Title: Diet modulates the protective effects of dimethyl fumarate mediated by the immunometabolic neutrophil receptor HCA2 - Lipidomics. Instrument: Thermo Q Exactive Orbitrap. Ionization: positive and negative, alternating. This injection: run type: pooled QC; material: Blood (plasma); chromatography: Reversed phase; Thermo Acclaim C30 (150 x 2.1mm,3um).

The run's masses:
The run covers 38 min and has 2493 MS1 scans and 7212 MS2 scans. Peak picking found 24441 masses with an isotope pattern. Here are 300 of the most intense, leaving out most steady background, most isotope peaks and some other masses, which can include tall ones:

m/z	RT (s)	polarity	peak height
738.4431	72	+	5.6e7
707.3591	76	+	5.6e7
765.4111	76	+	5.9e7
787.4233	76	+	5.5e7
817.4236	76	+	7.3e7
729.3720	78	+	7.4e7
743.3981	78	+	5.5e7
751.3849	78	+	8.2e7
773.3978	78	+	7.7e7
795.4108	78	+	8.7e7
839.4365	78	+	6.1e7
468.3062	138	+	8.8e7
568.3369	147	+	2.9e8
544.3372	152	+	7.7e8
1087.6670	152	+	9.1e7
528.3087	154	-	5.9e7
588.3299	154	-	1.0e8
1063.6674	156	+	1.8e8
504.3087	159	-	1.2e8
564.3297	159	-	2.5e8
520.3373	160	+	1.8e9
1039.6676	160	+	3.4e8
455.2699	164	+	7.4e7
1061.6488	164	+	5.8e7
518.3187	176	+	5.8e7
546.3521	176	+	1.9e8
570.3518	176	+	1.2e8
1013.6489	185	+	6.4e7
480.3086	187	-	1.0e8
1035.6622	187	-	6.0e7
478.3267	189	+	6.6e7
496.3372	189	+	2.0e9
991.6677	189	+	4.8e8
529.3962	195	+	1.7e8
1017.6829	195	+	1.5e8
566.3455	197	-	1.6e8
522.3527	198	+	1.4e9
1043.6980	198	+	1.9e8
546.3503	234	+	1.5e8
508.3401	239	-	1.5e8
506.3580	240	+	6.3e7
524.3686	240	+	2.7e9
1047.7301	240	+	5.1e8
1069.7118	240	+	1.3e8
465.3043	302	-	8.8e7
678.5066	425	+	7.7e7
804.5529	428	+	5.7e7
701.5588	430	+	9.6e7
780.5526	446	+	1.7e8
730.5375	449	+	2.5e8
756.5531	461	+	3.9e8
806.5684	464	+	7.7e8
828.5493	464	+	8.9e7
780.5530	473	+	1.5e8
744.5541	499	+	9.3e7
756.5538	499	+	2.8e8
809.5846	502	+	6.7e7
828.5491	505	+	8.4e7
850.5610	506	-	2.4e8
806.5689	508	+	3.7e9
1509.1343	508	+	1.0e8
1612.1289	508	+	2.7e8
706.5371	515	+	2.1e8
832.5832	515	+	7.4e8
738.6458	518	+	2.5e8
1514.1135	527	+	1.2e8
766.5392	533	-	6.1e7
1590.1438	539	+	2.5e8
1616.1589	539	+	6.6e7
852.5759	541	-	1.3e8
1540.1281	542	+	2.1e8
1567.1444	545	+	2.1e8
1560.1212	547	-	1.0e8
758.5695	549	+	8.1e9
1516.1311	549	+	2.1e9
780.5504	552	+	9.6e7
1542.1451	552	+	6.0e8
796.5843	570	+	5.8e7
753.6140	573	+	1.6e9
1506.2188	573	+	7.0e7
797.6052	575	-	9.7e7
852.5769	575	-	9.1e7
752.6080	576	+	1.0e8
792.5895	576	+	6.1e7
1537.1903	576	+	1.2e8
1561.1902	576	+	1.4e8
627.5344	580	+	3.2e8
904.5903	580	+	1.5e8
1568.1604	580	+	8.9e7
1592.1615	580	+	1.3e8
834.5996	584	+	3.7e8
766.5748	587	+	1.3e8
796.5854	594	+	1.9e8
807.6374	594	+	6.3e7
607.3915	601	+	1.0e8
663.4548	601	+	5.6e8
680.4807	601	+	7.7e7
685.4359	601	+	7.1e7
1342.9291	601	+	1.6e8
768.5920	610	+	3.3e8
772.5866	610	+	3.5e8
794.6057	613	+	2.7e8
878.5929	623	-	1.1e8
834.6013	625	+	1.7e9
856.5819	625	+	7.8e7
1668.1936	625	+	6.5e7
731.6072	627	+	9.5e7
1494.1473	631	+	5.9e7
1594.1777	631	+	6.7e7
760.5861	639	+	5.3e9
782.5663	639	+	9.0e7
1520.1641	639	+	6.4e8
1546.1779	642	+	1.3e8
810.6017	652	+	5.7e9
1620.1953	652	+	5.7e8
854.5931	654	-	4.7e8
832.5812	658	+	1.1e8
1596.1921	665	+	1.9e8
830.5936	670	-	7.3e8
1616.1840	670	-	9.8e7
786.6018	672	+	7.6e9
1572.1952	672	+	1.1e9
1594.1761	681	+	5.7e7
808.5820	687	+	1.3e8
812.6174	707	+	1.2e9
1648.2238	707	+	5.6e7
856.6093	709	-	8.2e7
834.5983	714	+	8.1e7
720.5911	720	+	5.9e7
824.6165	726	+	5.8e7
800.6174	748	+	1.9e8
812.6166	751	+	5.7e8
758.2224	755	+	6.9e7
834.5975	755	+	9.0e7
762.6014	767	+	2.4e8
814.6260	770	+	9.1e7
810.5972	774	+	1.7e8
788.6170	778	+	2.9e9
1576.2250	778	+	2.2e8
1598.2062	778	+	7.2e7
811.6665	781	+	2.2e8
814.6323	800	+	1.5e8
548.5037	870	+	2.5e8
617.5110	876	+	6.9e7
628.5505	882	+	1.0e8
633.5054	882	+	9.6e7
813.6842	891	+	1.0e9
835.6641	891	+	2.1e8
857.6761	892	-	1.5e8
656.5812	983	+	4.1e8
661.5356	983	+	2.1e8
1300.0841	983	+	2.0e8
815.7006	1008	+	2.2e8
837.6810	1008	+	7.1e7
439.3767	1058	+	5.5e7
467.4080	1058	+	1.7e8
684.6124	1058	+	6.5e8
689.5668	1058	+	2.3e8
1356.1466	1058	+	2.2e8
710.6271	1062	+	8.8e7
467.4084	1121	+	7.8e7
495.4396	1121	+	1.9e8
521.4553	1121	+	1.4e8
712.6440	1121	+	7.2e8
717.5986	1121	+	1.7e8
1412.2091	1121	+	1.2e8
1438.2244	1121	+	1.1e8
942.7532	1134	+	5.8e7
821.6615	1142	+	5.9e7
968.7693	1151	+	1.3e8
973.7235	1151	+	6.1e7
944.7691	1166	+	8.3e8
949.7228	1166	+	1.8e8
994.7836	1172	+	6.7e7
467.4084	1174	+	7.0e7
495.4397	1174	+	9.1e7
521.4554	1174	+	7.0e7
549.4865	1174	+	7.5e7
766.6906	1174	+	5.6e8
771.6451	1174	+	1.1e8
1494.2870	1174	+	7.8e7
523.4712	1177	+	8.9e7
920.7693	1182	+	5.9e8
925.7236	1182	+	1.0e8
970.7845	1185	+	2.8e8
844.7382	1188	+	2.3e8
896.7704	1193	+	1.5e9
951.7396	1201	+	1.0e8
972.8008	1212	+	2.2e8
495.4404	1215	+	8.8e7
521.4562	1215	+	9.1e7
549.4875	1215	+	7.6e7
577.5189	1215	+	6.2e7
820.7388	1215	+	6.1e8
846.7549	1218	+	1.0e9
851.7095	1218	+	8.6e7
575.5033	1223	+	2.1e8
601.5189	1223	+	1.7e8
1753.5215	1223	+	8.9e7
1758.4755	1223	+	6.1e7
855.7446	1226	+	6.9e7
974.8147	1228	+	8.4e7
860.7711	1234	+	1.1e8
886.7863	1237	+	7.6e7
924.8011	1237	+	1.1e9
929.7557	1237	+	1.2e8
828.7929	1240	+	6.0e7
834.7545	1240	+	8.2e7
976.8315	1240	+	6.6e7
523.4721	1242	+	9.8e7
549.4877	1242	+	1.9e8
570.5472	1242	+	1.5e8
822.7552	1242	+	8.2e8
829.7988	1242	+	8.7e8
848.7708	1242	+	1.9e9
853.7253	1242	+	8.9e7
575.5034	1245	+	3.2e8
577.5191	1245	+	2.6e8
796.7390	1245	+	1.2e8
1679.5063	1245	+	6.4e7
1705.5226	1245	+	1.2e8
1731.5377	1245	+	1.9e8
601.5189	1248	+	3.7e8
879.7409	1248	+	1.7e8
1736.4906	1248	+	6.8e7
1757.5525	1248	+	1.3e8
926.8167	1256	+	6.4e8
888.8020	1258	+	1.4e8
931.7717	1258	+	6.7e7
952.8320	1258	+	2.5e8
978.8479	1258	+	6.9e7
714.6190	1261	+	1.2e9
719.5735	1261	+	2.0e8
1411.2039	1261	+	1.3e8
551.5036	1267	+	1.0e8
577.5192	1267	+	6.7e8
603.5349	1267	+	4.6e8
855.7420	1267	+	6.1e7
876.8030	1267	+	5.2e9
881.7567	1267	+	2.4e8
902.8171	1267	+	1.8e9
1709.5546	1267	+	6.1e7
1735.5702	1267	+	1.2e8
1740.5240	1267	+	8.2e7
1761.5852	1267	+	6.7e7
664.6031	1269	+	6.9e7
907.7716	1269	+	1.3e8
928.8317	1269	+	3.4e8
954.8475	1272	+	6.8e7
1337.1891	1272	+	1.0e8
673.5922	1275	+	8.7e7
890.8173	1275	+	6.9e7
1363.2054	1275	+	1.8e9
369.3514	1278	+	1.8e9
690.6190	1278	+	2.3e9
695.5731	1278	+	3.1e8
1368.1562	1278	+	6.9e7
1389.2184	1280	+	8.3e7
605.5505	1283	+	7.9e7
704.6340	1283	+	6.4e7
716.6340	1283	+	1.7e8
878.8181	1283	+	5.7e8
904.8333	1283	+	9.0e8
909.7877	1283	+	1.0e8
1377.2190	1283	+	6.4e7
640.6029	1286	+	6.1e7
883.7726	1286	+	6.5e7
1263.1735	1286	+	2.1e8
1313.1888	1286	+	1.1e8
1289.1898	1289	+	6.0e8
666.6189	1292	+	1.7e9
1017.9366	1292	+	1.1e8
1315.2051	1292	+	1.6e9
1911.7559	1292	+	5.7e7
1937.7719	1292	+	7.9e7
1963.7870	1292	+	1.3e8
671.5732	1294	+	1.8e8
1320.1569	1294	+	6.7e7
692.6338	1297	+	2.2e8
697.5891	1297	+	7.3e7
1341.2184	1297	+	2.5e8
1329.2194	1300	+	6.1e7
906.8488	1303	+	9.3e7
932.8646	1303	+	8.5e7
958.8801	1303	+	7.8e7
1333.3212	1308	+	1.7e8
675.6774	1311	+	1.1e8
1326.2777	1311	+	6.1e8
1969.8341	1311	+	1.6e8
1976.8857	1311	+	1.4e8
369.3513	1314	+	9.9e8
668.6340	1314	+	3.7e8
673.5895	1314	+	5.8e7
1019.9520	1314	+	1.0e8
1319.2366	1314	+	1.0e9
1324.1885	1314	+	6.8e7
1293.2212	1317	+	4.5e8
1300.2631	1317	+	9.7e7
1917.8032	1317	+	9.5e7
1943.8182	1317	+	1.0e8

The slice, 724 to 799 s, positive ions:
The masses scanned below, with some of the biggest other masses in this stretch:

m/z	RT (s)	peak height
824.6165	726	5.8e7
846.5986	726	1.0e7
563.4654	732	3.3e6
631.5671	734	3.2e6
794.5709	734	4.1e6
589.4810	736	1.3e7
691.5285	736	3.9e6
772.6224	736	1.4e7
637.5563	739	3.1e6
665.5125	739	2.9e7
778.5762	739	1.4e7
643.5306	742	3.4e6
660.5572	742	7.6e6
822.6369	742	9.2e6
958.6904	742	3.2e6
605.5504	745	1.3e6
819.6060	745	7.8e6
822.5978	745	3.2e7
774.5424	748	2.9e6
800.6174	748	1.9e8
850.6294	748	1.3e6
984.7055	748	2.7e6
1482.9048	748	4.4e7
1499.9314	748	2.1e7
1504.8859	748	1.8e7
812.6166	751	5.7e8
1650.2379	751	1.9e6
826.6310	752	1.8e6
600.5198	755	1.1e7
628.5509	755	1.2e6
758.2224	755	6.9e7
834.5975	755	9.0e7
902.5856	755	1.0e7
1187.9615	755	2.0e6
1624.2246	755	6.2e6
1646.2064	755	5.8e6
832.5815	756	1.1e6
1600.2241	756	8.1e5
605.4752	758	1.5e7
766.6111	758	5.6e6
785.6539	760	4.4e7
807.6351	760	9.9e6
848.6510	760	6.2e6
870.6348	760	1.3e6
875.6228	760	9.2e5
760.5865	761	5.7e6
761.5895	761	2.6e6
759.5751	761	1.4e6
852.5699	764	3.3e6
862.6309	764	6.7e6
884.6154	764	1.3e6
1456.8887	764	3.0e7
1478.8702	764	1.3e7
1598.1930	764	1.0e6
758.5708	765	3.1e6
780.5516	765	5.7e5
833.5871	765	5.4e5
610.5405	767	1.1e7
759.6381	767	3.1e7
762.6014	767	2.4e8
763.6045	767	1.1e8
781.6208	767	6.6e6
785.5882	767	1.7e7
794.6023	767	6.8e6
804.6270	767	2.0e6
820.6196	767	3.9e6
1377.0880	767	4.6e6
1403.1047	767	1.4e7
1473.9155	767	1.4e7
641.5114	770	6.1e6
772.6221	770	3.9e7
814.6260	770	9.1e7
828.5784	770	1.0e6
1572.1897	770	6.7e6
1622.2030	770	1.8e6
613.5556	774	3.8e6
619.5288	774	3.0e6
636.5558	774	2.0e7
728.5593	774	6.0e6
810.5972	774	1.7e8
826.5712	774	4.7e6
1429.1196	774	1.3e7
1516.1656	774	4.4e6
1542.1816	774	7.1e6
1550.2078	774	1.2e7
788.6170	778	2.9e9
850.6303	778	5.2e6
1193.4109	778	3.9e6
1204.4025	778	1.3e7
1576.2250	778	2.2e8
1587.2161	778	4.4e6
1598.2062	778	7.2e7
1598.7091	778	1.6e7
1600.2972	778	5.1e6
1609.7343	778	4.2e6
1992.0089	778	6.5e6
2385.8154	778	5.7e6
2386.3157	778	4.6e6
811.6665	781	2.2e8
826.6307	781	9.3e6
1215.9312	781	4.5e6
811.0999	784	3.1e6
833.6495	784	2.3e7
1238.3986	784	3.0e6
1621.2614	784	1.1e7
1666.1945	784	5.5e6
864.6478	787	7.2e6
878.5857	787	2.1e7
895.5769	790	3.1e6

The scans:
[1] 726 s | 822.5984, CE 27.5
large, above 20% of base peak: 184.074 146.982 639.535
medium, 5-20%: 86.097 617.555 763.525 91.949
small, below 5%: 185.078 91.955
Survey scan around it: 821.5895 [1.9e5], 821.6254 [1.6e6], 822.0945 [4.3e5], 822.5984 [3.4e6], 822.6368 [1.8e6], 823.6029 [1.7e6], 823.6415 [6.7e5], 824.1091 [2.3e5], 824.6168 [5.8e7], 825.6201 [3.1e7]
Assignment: Composition C45H86NNaO8P+; not identified further. Estimated probability 0.98. Likely class: Glycerophospholipids. This ion alone may not settle the call.
Peaks: 86.097 C5H12N+; 146.982 C2H5NaO4P+; 763.525 C42H77NaO8P+ (C3H9N lost)

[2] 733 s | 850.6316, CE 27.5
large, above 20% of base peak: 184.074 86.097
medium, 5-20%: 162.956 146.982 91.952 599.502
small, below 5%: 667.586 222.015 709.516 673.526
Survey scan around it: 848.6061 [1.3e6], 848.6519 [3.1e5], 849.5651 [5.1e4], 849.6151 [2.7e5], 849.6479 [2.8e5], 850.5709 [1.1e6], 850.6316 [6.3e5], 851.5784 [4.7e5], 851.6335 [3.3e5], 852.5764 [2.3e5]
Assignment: Best ion formula, uncertain: C49H89NO8P+. The spectrum may be mixed.
Peaks: 86.097 C5H12N+; 184.074 C5H15NO4P+

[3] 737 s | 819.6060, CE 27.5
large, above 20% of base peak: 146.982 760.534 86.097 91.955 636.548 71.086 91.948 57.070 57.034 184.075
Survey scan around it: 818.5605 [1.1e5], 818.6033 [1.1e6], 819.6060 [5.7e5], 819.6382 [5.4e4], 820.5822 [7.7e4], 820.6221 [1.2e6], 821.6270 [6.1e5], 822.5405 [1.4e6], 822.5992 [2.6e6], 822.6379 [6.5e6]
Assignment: Best ion formula, uncertain: C47H84N2O7P+. This ion alone may not settle the call. Estimated probability 0.57.
Peaks: 57.034 C3H5O+; 57.070 C4H9+; 71.086 C5H11+; 86.097 C5H12N+; 184.075 C5H15NO4P+; 760.534 C44H75NO7P+ (C3H9N lost)

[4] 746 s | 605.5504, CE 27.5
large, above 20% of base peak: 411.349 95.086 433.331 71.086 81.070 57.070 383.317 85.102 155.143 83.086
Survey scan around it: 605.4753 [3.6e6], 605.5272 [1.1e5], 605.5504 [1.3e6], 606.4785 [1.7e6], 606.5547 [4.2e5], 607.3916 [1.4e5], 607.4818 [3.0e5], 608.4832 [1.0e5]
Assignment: Best ion formula, uncertain: C39H73O4+. The spectrum may be mixed.
Peaks: 57.070 C4H9+; 71.086 C5H11+; 81.070 C6H9+; 83.086 C6H11+; 85.102 C6H13+; 95.086 C7H11+; 155.143 C10H19O+; 383.317 C23H43O4+; 411.349 C25H47O4+ (C14H26 lost)

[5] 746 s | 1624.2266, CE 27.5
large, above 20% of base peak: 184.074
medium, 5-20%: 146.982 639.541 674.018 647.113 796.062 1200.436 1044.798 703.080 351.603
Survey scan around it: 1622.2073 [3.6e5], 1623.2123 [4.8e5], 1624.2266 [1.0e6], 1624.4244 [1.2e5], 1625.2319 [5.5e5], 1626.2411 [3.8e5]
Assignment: [2M+H]+ of PC 38:3, C46H86NO8P. This ion alone may not settle the call. Estimated probability 0.93.
Peaks: 184.074 C5H15NO4P+

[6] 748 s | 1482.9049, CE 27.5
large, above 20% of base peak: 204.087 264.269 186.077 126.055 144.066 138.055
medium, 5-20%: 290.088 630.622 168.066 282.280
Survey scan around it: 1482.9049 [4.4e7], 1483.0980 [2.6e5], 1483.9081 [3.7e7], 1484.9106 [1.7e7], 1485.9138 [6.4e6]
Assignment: Ion C73H132N3O27+, likely [M+H]+ of C73H131N3O27; structure open. Estimated probability 0.75.
Peaks: 126.055 C6H8NO2+; 138.055 C7H8NO2+; 144.066 C6H10NO3+; 168.066 C8H10NO3+; 186.077 C8H12NO4+; 204.087 C8H14NO5+; 264.269 C18H34N+; 282.280 C18H36NO+; 290.088 C11H16NO8+
Ranked candidates for C73H131N3O27 [M+H]+: CCCCCCCCC=CCCCCCCCCCCCCCC(=O)NC(COC1OC(CO)C(OC2OC(CO)C(OC3OC(CO)C(O)C(O)C3NC(C)=O)C(OC3(C(=O)O)CC(O)C(NC(=O)CO)C(C(O)C(O)CO)O3)C2O)C(O)C1O)C(O)C=CCCCCCCCCCCCCC: 0.10; other: 0.90

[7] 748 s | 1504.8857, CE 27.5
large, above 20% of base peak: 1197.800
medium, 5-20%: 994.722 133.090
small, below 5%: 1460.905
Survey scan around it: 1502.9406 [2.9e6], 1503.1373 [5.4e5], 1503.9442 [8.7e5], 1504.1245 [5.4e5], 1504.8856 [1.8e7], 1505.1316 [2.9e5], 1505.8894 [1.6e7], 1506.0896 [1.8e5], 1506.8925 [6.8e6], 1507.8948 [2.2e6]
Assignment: Appears at about the same time as scan 6, and together they fit one molecule, C73H131N3O27, as [M+H]+ there and [M+Na]+ here. The ion is then C73H131N3NaO27+.
Peaks: 1460.905 C72H131N3NaO25+ (CO2 lost)

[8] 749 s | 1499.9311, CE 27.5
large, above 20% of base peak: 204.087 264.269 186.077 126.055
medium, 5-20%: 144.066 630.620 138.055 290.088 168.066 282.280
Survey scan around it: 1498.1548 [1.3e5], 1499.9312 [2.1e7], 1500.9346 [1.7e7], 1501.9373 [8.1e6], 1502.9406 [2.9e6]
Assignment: Appears at about the same time as scan 6, and the two masses fit one molecule, C73H131N3O27, as [M+H]+ there and [M+NH4]+ here. The ion is then C73H135N4O27+.
Peaks: 126.055 C6H8NO2+; 138.055 C7H8NO2+; 144.066 C6H10NO3+; 168.066 C8H10NO3+; 186.077 C8H12NO4+; 204.087 C8H14NO5+; 264.269 C18H34N+; 282.280 C18H36NO+; 290.088 C11H16NO8+

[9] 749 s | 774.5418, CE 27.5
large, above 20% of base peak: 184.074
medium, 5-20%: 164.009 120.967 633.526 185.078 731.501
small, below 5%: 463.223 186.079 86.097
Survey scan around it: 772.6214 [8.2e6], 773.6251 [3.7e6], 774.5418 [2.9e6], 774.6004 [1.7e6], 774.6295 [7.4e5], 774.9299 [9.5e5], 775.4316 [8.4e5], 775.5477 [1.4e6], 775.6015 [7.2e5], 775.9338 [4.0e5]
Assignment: Best ion formula, uncertain: C45H77NO7P+. The call may need more than this one scan. Estimated probability 0.62. The spectrum may be mixed.
Peaks: 184.074 C5H15NO4P+; 463.223 C25H36O6P+; 633.526 C43H69O3+ (C2H8NO4P lost); 731.501 C43H72O7P+ (C2H5N lost)

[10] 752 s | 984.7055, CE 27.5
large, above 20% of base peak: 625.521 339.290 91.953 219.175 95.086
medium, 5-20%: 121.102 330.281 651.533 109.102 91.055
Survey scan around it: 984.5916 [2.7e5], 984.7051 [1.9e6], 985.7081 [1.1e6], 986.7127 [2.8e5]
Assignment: Small ions: 121.102 C9H13+, 109.102 C8H13+, 95.086 C7H11+, 91.055 C7H7+.

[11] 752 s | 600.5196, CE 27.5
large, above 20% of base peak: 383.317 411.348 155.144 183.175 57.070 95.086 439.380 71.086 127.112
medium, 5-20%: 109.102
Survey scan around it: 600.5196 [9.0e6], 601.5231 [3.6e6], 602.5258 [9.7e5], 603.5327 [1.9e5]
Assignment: Lipid: TG 32:0 (C35H66O6, [M+NH4]+).
Peaks: 57.070 C4H9+; 71.086 C5H11+; 95.086 C7H11+; 109.102 C8H13+; 127.112 C8H15O+; 155.144 C10H19O+; 183.175 C12H23O+; 383.317 C23H43O4+; 411.348 C25H47O4+ (C10H23NO2 lost); 439.380 C27H51O4+ (C8H19NO2 lost)

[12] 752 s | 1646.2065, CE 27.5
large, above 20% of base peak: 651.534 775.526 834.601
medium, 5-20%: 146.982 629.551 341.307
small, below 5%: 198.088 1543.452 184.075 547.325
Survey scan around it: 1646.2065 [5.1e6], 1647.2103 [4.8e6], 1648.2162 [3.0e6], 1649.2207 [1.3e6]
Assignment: Elutes with scan 5, and together they fit one molecule, C46H86NO8P, as [2M+H]+ there and [2M+Na]+ here. The ion is then C92H172N2NaO16P2+.

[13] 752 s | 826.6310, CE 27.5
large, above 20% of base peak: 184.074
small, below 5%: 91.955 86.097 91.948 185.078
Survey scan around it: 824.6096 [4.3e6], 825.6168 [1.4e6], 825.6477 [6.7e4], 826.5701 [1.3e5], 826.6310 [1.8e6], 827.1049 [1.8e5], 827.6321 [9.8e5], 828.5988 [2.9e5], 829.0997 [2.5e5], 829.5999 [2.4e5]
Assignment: Best ion formula, uncertain: C47H89NO8P+. Estimated probability 0.87. Likely class: Glycerophospholipids.
Peaks: 86.097 C5H12N+; 184.074 C5H15NO4P+

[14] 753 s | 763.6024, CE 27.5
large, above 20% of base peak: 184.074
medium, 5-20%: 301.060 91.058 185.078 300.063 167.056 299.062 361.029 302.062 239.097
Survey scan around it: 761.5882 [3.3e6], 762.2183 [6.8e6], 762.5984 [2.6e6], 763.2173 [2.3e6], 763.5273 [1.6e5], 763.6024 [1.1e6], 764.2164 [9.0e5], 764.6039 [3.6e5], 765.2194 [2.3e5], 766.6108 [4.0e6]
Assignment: Composition C42H85NO8P+; not identified further. What was isolated is the M+1 isotope of that ion. The spectrum may be mixed.

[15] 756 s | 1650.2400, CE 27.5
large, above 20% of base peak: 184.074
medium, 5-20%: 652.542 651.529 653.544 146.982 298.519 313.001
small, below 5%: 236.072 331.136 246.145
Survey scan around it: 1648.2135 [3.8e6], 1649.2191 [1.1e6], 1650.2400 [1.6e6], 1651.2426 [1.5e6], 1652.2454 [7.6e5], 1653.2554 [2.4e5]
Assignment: Likely the lipid PC 38:2 (C46H88NO8P, [2M+Na]+). This ion alone may not settle the call. Estimated probability 0.71.
Peaks: 146.982 C2H5NaO4P+; 236.072 C15H10NO2+

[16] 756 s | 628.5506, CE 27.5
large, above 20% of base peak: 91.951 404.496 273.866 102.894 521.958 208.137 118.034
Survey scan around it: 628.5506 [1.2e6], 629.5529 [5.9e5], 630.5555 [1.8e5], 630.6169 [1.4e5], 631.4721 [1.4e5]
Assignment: Likely inorganic or metal-containing ion. Estimated probability 0.65.

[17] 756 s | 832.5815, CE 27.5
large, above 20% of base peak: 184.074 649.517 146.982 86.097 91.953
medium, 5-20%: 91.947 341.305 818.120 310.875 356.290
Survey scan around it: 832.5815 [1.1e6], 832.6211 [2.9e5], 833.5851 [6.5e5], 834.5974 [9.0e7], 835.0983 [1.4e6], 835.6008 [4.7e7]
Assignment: Ion C48H83NO8P+, likely [M+H]+ of C48H82NO8P; structure open. Estimated probability 0.92. Likely class: Glycerophospholipids. A better scan would help confirm this.
Peaks: 86.097 C5H12N+; 184.074 C5H15NO4P+; 341.305 C21H41O3+

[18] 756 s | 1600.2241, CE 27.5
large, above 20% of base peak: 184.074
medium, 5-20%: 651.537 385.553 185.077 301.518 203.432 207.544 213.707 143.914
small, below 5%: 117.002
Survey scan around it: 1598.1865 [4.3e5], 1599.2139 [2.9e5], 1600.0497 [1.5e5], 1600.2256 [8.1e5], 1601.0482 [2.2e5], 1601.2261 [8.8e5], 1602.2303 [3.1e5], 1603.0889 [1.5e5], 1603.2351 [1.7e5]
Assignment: Best ion formula, uncertain: C90H173N2O16P2+.
Peaks: 184.074 C5H15NO4P+

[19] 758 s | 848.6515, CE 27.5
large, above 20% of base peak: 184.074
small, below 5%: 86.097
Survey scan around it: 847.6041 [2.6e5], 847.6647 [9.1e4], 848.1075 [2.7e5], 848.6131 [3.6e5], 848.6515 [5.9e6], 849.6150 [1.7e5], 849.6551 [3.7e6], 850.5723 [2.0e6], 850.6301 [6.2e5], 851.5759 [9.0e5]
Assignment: Lipid: PC O-42:6 (C50H90NO7P, [M+H]+).
Peaks: 184.074 C5H15NO4P+

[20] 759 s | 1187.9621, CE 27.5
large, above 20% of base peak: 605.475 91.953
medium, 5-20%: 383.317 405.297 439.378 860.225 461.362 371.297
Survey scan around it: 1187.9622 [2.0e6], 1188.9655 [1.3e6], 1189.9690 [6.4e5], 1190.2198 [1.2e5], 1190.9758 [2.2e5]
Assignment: Appears at about the same time as scan 11, and the two masses fit one molecule, C35H66O6, as [M+NH4]+ there and [2M+Na]+ here. So this ion is probably C70H132NaO12+.

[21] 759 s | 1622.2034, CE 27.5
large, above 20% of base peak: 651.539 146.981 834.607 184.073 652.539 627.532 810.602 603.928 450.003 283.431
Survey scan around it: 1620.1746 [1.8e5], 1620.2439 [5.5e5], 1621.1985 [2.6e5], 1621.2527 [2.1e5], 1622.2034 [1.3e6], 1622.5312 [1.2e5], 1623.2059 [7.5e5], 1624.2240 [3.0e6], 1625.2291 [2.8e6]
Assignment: Best ion formula, uncertain: C90H172N2NaO16P2+. This ion alone may not settle the call. Some main peaks are unassigned, so the spectrum may be mixed.

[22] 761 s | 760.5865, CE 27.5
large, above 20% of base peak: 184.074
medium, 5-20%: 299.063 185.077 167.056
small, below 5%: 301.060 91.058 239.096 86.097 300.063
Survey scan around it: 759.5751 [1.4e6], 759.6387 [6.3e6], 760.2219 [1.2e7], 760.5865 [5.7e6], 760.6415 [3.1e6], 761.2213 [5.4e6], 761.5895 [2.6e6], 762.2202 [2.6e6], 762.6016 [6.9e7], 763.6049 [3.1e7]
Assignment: Ion C42H83NO8P+, likely [M+H]+ of C42H82NO8P; structure open. Estimated probability 0.90. Likely class: Glycerophospholipids. The spectrum may be mixed.
Peaks: 184.074 C5H15NO4P+

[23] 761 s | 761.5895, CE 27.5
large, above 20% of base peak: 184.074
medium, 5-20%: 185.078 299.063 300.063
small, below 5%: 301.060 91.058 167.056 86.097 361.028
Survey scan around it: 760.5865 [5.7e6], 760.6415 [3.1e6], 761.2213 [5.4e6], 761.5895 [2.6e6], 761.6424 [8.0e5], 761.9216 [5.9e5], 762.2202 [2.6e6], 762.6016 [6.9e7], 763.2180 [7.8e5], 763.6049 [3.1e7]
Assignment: Likely the lipid PC 34:1 (C42H82NO8P, [M+H]+). What was isolated is the M+1 isotope of that ion. Estimated probability 0.87. The spectrum may be mixed.

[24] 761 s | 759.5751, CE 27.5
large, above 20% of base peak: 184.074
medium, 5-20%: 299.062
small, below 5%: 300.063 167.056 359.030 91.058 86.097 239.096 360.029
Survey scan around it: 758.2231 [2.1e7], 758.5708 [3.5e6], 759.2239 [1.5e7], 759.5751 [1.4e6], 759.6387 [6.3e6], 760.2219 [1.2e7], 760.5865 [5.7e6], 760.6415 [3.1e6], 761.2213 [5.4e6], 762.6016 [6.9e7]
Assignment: Likely the lipid PC 34:2 (C42H80NO8P, [M+H]+). What was isolated is the M+1 isotope of that ion. Estimated probability 0.77. The spectrum may be mixed.

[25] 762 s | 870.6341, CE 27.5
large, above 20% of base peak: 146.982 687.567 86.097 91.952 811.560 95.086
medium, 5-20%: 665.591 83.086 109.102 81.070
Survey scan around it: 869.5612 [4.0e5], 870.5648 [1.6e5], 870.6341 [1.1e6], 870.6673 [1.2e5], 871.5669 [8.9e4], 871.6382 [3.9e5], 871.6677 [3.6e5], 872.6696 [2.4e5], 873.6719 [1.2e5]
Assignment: Appears at about the same time as scan 19, and together they fit one molecule, C50H90NO7P, as [M+H]+ there and [M+Na]+ here. A weak lead: PC O-42:6, C50H90NO7P, [M+Na]+. Estimated probability 0.57.
Peaks: 81.070 C6H9+; 83.086 C6H11+; 86.097 C5H12N+; 95.086 C7H11+; 109.102 C8H13+; 146.982 C2H5NaO4P+; 811.560 C47H81NaO7P+ (C3H9N lost)

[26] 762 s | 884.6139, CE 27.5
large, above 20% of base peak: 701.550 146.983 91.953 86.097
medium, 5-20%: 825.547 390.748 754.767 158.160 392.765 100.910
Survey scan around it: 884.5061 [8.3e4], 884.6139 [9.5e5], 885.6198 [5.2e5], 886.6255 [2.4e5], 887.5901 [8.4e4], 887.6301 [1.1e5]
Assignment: Ion C50H88NNaO8P+, likely [M+Na]+ of C50H88NO8P; structure open. Estimated probability 0.91. Likely class: Glycerophospholipids. A better scan would help confirm this.
Peaks: 86.097 C5H12N+; 146.983 C2H5NaO4P+; 825.547 C47H79NaO8P+ (C3H9N lost)

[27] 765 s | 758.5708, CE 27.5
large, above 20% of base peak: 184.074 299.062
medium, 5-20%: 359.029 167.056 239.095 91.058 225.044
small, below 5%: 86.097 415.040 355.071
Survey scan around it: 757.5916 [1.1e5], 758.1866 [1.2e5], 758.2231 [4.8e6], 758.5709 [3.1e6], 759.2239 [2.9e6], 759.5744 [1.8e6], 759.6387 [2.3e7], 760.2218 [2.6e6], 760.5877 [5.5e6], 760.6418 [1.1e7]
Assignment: Ion C42H81NO8P+, likely [M+H]+ of C42H80NO8P; structure open. Estimated probability 0.89. Likely class: Glycerophospholipids. The spectrum may be mixed.
Peaks: 86.097 C5H12N+; 184.074 C5H15NO4P+

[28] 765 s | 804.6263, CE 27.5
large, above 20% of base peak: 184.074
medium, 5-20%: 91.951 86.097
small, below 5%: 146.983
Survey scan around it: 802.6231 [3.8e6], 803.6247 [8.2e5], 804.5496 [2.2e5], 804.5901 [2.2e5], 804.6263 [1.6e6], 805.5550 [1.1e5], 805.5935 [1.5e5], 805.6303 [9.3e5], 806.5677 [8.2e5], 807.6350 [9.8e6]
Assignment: A weak lead: PC O-40:5, C48H88NO7P, [M+H-H2O]+. This ion alone may not settle the call. Estimated probability 0.51.
Peaks: 86.097 C5H12N+; 184.074 C5H15NO4P+

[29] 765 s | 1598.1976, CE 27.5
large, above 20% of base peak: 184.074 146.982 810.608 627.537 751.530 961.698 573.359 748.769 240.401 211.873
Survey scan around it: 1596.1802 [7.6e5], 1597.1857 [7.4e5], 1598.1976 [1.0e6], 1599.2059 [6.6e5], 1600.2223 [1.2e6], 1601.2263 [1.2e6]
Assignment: Best ion formula, uncertain: C88H172N2NaO16P2+. This ion alone may not settle the call. Some main peaks are unassigned, so the spectrum may be mixed.

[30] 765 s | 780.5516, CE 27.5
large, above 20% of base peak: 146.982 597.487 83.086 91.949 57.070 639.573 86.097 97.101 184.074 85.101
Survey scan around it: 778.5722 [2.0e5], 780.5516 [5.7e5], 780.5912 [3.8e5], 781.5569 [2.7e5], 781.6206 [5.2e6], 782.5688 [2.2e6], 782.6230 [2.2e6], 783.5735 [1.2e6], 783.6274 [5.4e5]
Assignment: A weak lead: PC 34:2, C42H80NO8P, [M+Na]+. Estimated probability 0.59.
Peaks: 57.070 C4H9+; 83.086 C6H11+; 85.101 C6H13+; 86.097 C5H12N+; 97.101 C7H13+; 146.982 C2H5NaO4P+; 639.573 C41H76NaO3+ (CH4NO5P lost)

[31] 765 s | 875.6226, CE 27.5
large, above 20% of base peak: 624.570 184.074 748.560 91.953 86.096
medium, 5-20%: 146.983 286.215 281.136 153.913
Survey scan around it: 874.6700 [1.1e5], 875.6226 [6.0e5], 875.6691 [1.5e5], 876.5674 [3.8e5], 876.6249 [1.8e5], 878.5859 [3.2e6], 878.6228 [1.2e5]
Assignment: Best ion formula, uncertain: C48H89N2NaO8P+. This ion alone may not settle the call. Estimated probability 0.86.
Peaks: 86.096 C5H12N+; 146.983 C2H5NaO4P+; 286.215 C17H29NNaO+

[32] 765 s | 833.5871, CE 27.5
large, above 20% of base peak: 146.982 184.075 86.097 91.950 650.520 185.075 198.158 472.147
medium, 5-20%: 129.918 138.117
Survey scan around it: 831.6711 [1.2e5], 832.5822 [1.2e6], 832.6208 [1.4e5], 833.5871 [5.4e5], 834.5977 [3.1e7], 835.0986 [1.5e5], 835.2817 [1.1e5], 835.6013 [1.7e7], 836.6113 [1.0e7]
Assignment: Likely the lipid PC 38:4 (C46H84NO8P, [M+Na]+). What was isolated is the M+1 isotope of that ion. Estimated probability 0.89.

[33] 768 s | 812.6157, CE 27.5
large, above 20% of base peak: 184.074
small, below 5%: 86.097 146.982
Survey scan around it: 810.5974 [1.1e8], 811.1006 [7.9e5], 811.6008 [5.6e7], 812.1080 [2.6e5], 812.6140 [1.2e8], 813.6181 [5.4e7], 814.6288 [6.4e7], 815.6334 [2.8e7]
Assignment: This mass peaks at the same time as that of scan 5, and the two masses fit one molecule, C46H86NO8P, as [2M+H]+ there and [M+H]+ here. So this ion is probably C46H87NO8P+.
Peaks: 184.074 C5H15NO4P+

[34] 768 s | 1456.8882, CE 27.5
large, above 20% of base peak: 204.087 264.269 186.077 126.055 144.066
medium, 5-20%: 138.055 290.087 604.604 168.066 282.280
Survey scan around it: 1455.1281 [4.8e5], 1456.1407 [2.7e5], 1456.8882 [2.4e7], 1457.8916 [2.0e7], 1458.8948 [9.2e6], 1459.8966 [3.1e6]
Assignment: Ion C71H130N3O27+, likely [M+H]+ of C71H129N3O27; structure open. Estimated probability 0.88. Likely class: Sphingolipids.
Peaks: 126.055 C6H8NO2+; 138.055 C7H8NO2+; 144.066 C6H10NO3+; 168.066 C8H10NO3+; 186.077 C8H12NO4+; 204.087 C8H14NO5+; 264.269 C18H34N+; 282.280 C18H36NO+; 290.087 C11H16NO8+
Ranked candidates for C71H129N3O27 [M+H]+: CCCCCCCCCCCCCC=CC(O)C(COC1OC(CO)C(OC2OC(CO)C(OC3OC(CO)C(O)C(O)C3NC(C)=O)C(OC3(C(=O)O)CC(O)C(NC(=O)CO)C(C(O)C(O)CO)O3)C2O)C(O)C1O)NC(=O)CCCCCCCCCCCCCCCCCCCCC: 0.46; other: 0.54

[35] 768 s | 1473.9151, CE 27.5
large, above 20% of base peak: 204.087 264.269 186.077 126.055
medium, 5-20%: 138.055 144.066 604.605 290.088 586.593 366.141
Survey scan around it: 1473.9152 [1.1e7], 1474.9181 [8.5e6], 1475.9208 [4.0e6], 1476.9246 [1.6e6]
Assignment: Comes out with scan 34, and together they fit one molecule, C71H129N3O27, as [M+H]+ there and [M+NH4]+ here. So this ion is probably C71H133N4O27+.
Peaks: 126.055 C6H8NO2+; 138.055 C7H8NO2+; 144.066 C6H10NO3+; 186.077 C8H12NO4+; 204.087 C8H14NO5+; 264.269 C18H34N+; 290.088 C11H16NO8+; 366.141 C14H24NO10+

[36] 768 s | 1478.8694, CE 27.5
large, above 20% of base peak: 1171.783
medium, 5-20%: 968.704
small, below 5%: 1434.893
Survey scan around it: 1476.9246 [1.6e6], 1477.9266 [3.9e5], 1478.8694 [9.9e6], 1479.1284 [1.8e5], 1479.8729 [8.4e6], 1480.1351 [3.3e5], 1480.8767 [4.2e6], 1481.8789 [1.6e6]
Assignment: Elutes with scan 34, and together they fit one molecule, C71H129N3O27, as [M+H]+ there and [M+Na]+ here. That would make the ion C71H129N3NaO27+.
Peaks: 1434.893 C70H129N3NaO25+ (CO2 lost)
Ranked candidates for C71H129N3O27 [M+Na]+: CCCCCCCCCCCCCC=CC(O)C(COC1OC(CO)C(OC2OC(CO)C(OC3OC(CO)C(O)C(O)C3NC(C)=O)C(OC3(C(=O)O)CC(O)C(NC(=O)CO)C(C(O)C(O)CO)O3)C2O)C(O)C1O)NC(=O)CCCCCCCCCCCCCCCCCCCCC: 0.46; other: 0.54

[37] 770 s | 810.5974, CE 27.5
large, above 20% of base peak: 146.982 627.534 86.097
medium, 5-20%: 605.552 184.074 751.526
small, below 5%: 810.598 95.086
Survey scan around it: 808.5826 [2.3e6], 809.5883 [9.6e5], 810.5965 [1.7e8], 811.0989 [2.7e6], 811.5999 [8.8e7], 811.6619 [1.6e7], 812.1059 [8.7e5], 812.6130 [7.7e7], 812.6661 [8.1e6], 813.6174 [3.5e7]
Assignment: [M+Na]+ of PC 36:1, C44H86NO8P. This ion alone may not settle the call. Estimated probability 0.92.
Peaks: 86.097 C5H12N+; 146.982 C2H5NaO4P+; 751.526 C41H77NaO8P+ (C3H9N lost); 810.598 precursor

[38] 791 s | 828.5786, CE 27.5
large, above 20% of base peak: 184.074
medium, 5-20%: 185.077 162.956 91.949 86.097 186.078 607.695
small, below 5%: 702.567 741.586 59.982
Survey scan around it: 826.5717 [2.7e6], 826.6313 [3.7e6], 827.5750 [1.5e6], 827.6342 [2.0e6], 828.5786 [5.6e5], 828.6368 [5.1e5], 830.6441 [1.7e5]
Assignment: Best ion formula, uncertain: C43H84NNaO10P+. This ion alone may not settle the call. Estimated probability 0.66.
Peaks: 86.097 C5H12N+; 702.567 C41H77NNaO6+ (C2H7O4P lost)

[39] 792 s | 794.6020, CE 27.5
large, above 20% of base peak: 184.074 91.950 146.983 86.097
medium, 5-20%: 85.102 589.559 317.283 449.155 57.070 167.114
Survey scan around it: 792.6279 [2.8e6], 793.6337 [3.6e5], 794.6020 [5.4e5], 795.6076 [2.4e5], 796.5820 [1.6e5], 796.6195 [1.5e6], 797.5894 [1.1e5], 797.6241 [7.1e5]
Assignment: Ion C46H85NO7P+, likely [M+H]+ of C46H84NO7P; structure open. A better scan would help confirm this. Estimated probability 0.80.
Peaks: 57.070 C4H9+; 85.102 C6H13+; 86.097 C5H12N+; 184.074 C5H15NO4P+; 317.283 C22H37O+; 589.559 C39H73O3+

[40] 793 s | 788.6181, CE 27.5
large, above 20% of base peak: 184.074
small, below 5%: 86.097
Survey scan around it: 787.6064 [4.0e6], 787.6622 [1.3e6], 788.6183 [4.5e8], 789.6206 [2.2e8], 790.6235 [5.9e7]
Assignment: This mass peaks at the same time as that of scan 37, and together they fit one molecule, C44H86NO8P, as [M+Na]+ there and [M+H]+ here. That would make the ion C44H87NO8P+.
Peaks: 184.074 C5H15NO4P+

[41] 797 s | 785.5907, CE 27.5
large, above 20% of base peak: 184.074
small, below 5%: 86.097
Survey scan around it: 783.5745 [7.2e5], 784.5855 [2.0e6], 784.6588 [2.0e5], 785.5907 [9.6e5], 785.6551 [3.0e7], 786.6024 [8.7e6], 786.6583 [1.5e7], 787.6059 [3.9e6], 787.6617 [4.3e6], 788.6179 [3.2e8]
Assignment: Best ion formula, uncertain: C42H84NNaO8P+. What was isolated is the M+1 isotope of that ion. Estimated probability 0.78. The spectrum may be mixed.

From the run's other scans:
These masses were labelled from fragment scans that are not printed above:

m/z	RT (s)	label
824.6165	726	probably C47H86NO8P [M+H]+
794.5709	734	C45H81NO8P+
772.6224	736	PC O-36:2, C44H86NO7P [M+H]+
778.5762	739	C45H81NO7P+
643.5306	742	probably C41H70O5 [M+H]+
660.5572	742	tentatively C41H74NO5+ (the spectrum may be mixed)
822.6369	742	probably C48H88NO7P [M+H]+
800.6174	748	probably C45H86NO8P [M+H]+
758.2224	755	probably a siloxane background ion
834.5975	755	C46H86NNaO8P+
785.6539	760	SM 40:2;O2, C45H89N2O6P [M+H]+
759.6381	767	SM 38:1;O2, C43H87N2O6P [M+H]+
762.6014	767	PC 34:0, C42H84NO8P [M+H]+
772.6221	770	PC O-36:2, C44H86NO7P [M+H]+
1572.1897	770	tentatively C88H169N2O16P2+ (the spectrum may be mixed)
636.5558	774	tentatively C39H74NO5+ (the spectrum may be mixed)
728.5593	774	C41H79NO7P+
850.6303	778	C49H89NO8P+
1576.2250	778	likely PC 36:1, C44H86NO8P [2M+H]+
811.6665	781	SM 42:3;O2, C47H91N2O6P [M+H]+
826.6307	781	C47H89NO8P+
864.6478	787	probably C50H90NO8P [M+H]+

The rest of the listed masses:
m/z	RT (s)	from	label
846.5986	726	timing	probably [M+Na]+ of the molecule that gives 824.6165 (C47H86NO8P)
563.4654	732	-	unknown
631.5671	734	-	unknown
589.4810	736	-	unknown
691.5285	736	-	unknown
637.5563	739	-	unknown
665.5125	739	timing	probably [M+Na]+ of the molecule that gives 643.5306 (C41H70O5)
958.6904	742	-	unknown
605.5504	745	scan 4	tentatively C39H73O4+ (the spectrum may be mixed)
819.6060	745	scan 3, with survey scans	probably an isotope peak of 818.6028, and not the ion that its scan alone suggests
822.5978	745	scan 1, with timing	probably [M+Na]+ of the molecule that gives 800.6174 (C45H86NO8P)
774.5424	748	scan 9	tentatively C45H77NO7P+ (the spectrum may be mixed)
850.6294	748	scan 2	tentatively C49H89NO8P+ (the spectrum may be mixed)
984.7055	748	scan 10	unknown
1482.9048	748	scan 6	probably C73H131N3O27 [M+H]+
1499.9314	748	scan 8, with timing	probably [M+NH4]+ of the molecule that gives 1482.9048 (C73H131N3O27)
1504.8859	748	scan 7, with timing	probably [M+Na]+ of the molecule that gives 1482.9048 (C73H131N3O27)
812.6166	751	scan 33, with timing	probably [M+H]+ of the molecule that gives 1624.2246 (likely PC 38:3)
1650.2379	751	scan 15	likely PC 38:2, C46H88NO8P [2M+Na]+
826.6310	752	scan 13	tentatively C47H89NO8P+
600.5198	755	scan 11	TG 32:0, C35H66O6 [M+NH4]+
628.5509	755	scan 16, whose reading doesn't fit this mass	unknown
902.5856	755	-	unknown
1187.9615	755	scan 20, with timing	probably [2M+Na]+ of the molecule that gives 600.5198 (TG 32:0)
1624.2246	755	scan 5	likely PC 38:3, C46H86NO8P [2M+H]+
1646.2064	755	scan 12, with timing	probably [2M+Na]+ of the molecule that gives 1624.2246 (likely PC 38:3)
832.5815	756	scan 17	probably C48H82NO8P [M+H]+
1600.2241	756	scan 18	tentatively C90H173N2O16P2+
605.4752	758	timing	probably [M+Na]+ of the molecule that gives 600.5198 (TG 32:0)
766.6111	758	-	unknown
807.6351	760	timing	probably [M+Na]+ of the molecule that gives 785.6539 (SM 40:2;O2)
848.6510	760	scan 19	PC O-42:6, C50H90NO7P [M+H]+
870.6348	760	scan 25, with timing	probably [M+Na]+ of the molecule that gives 848.6510 (PC O-42:6)
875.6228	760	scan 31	tentatively C48H89N2NaO8P+
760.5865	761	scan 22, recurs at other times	probably C42H82NO8P [M+H]+ (the spectrum may be mixed) (perhaps background, or a peak's tail)
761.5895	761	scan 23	perhaps an isotope peak of C42H83NO8P+
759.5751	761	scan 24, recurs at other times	perhaps an isotope peak of C42H81NO8P+ (perhaps background, or a peak's tail)
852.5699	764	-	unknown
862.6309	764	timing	probably [M+H]+ of the molecule that gives 884.6154 (C50H88NO8P)
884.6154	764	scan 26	probably C50H88NO8P [M+Na]+
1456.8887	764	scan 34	probably C71H129N3O27 [M+H]+
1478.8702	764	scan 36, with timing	probably [M+Na]+ of the molecule that gives 1456.8887 (C71H129N3O27)
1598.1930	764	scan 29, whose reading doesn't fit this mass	unknown
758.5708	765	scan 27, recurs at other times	probably C42H80NO8P [M+H]+ (the spectrum may be mixed) (perhaps background, or a peak's tail)
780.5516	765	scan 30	tentatively PC 34:2, C42H80NO8P [M+Na]+
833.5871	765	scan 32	perhaps an isotope peak of C46H84NNaO8P+
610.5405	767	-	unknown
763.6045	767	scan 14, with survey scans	probably an isotope peak of 762.6014
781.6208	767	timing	probably [M+Na]+ of the molecule that gives 759.6381 (SM 38:1;O2)
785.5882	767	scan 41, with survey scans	probably an isotope peak of 784.5834
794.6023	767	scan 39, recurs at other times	probably C46H84NO7P [M+H]+ (perhaps background, or a peak's tail)
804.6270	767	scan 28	tentatively PC O-40:5, C48H88NO7P [M+H-H2O]+
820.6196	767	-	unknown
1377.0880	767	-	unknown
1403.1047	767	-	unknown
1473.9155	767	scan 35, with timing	probably [M+NH4]+ of the molecule that gives 1456.8887 (C71H129N3O27)
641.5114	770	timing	probably [M+Na]+ of the molecule that gives 636.5558 (tentatively C39H70O5)
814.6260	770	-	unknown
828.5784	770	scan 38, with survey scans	probably an isotope peak of 826.5712, and not the ion that its scan alone suggests
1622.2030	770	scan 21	tentatively C90H172N2NaO16P2+ (the spectrum may be mixed)
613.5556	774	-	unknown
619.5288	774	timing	probably [M+H]+ of the molecule that gives 636.5558 (tentatively C39H70O5)
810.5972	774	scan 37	likely PC 36:1, C44H86NO8P [M+Na]+
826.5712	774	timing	probably [M+K]+ of the molecule that gives 810.5972 (likely PC 36:1)
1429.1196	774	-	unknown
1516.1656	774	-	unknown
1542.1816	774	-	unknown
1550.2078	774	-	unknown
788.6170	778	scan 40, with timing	probably [M+H]+ of the molecule that gives 810.5972 (likely PC 36:1)
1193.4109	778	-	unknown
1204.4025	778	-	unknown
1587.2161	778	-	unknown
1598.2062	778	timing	probably [2M+Na]+ of the molecule that gives 810.5972 (likely PC 36:1)
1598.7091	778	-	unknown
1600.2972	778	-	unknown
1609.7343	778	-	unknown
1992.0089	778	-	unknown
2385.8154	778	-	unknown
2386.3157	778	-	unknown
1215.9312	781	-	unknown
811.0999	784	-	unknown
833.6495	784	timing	probably [M+Na]+ of the molecule that gives 811.6665 (SM 42:3;O2)
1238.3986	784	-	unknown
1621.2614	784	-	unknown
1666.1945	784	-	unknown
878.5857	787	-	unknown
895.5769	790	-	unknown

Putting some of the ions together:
- At 726 s, 2 masses probably come from one molecule, C47H86NO8P: 824.6165 [M+H]+ and 846.5986 [M+Na]+.
- At 742 s, 2 masses probably come from one molecule, C41H70O5: 643.5306 [M+H]+ and 665.5125 [M+Na]+.
- At 748 s, 3 masses probably come from one molecule, C73H131N3O27: 1482.9048 [M+H]+, 1504.8859 [M+Na]+ and 1499.9314 [M+NH4]+.
- At 748 s, 2 masses probably come from one molecule, C45H86NO8P: 800.6174 [M+H]+ and 822.5978 [M+Na]+.
- At 755 s, 3 masses probably come from one molecule, TG 32:0 (C35H66O6): 600.5198 [M+NH4]+, 605.4752 [M+Na]+ and 1187.9615 [2M+Na]+.
- At 755 s, 3 masses probably come from one molecule, likely PC 38:3 (C46H86NO8P): 1624.2246 [2M+H]+, 812.6166 [M+H]+ and 1646.2064 [2M+Na]+.
- At 760 s, 2 masses probably come from one molecule, PC O-42:6 (C50H90NO7P): 848.6510 [M+H]+ and 870.6348 [M+Na]+.
- At 760 s, 2 masses probably come from one molecule, SM 40:2;O2 (C45H89N2O6P): 785.6539 [M+H]+ and 807.6351 [M+Na]+.
- At 764 s, 3 masses probably come from one molecule, C71H129N3O27: 1456.8887 [M+H]+, 1478.8702 [M+Na]+ and 1473.9155 [M+NH4]+.
- At 764 s, 2 masses probably come from one molecule, C50H88NO8P: 884.6154 [M+Na]+ and 862.6309 [M+H]+.
- At 767 s, 2 masses probably come from one molecule, SM 38:1;O2 (C43H87N2O6P): 759.6381 [M+H]+ and 781.6208 [M+Na]+.
- At 774 s, 4 masses probably come from one molecule, likely PC 36:1 (C44H86NO8P): 810.5972 [M+Na]+, 788.6170 [M+H]+, 826.5712 [M+K]+ and 1598.2062 [2M+Na]+.
- At 774 s, 3 masses probably come from one molecule, C39H70O5: 636.5558 [M+NH4]+, 619.5288 [M+H]+ and 641.5114 [M+Na]+.
- At 781 s, 2 masses probably come from one molecule, SM 42:3;O2 (C47H91N2O6P): 811.6665 [M+H]+ and 833.6495 [M+Na]+.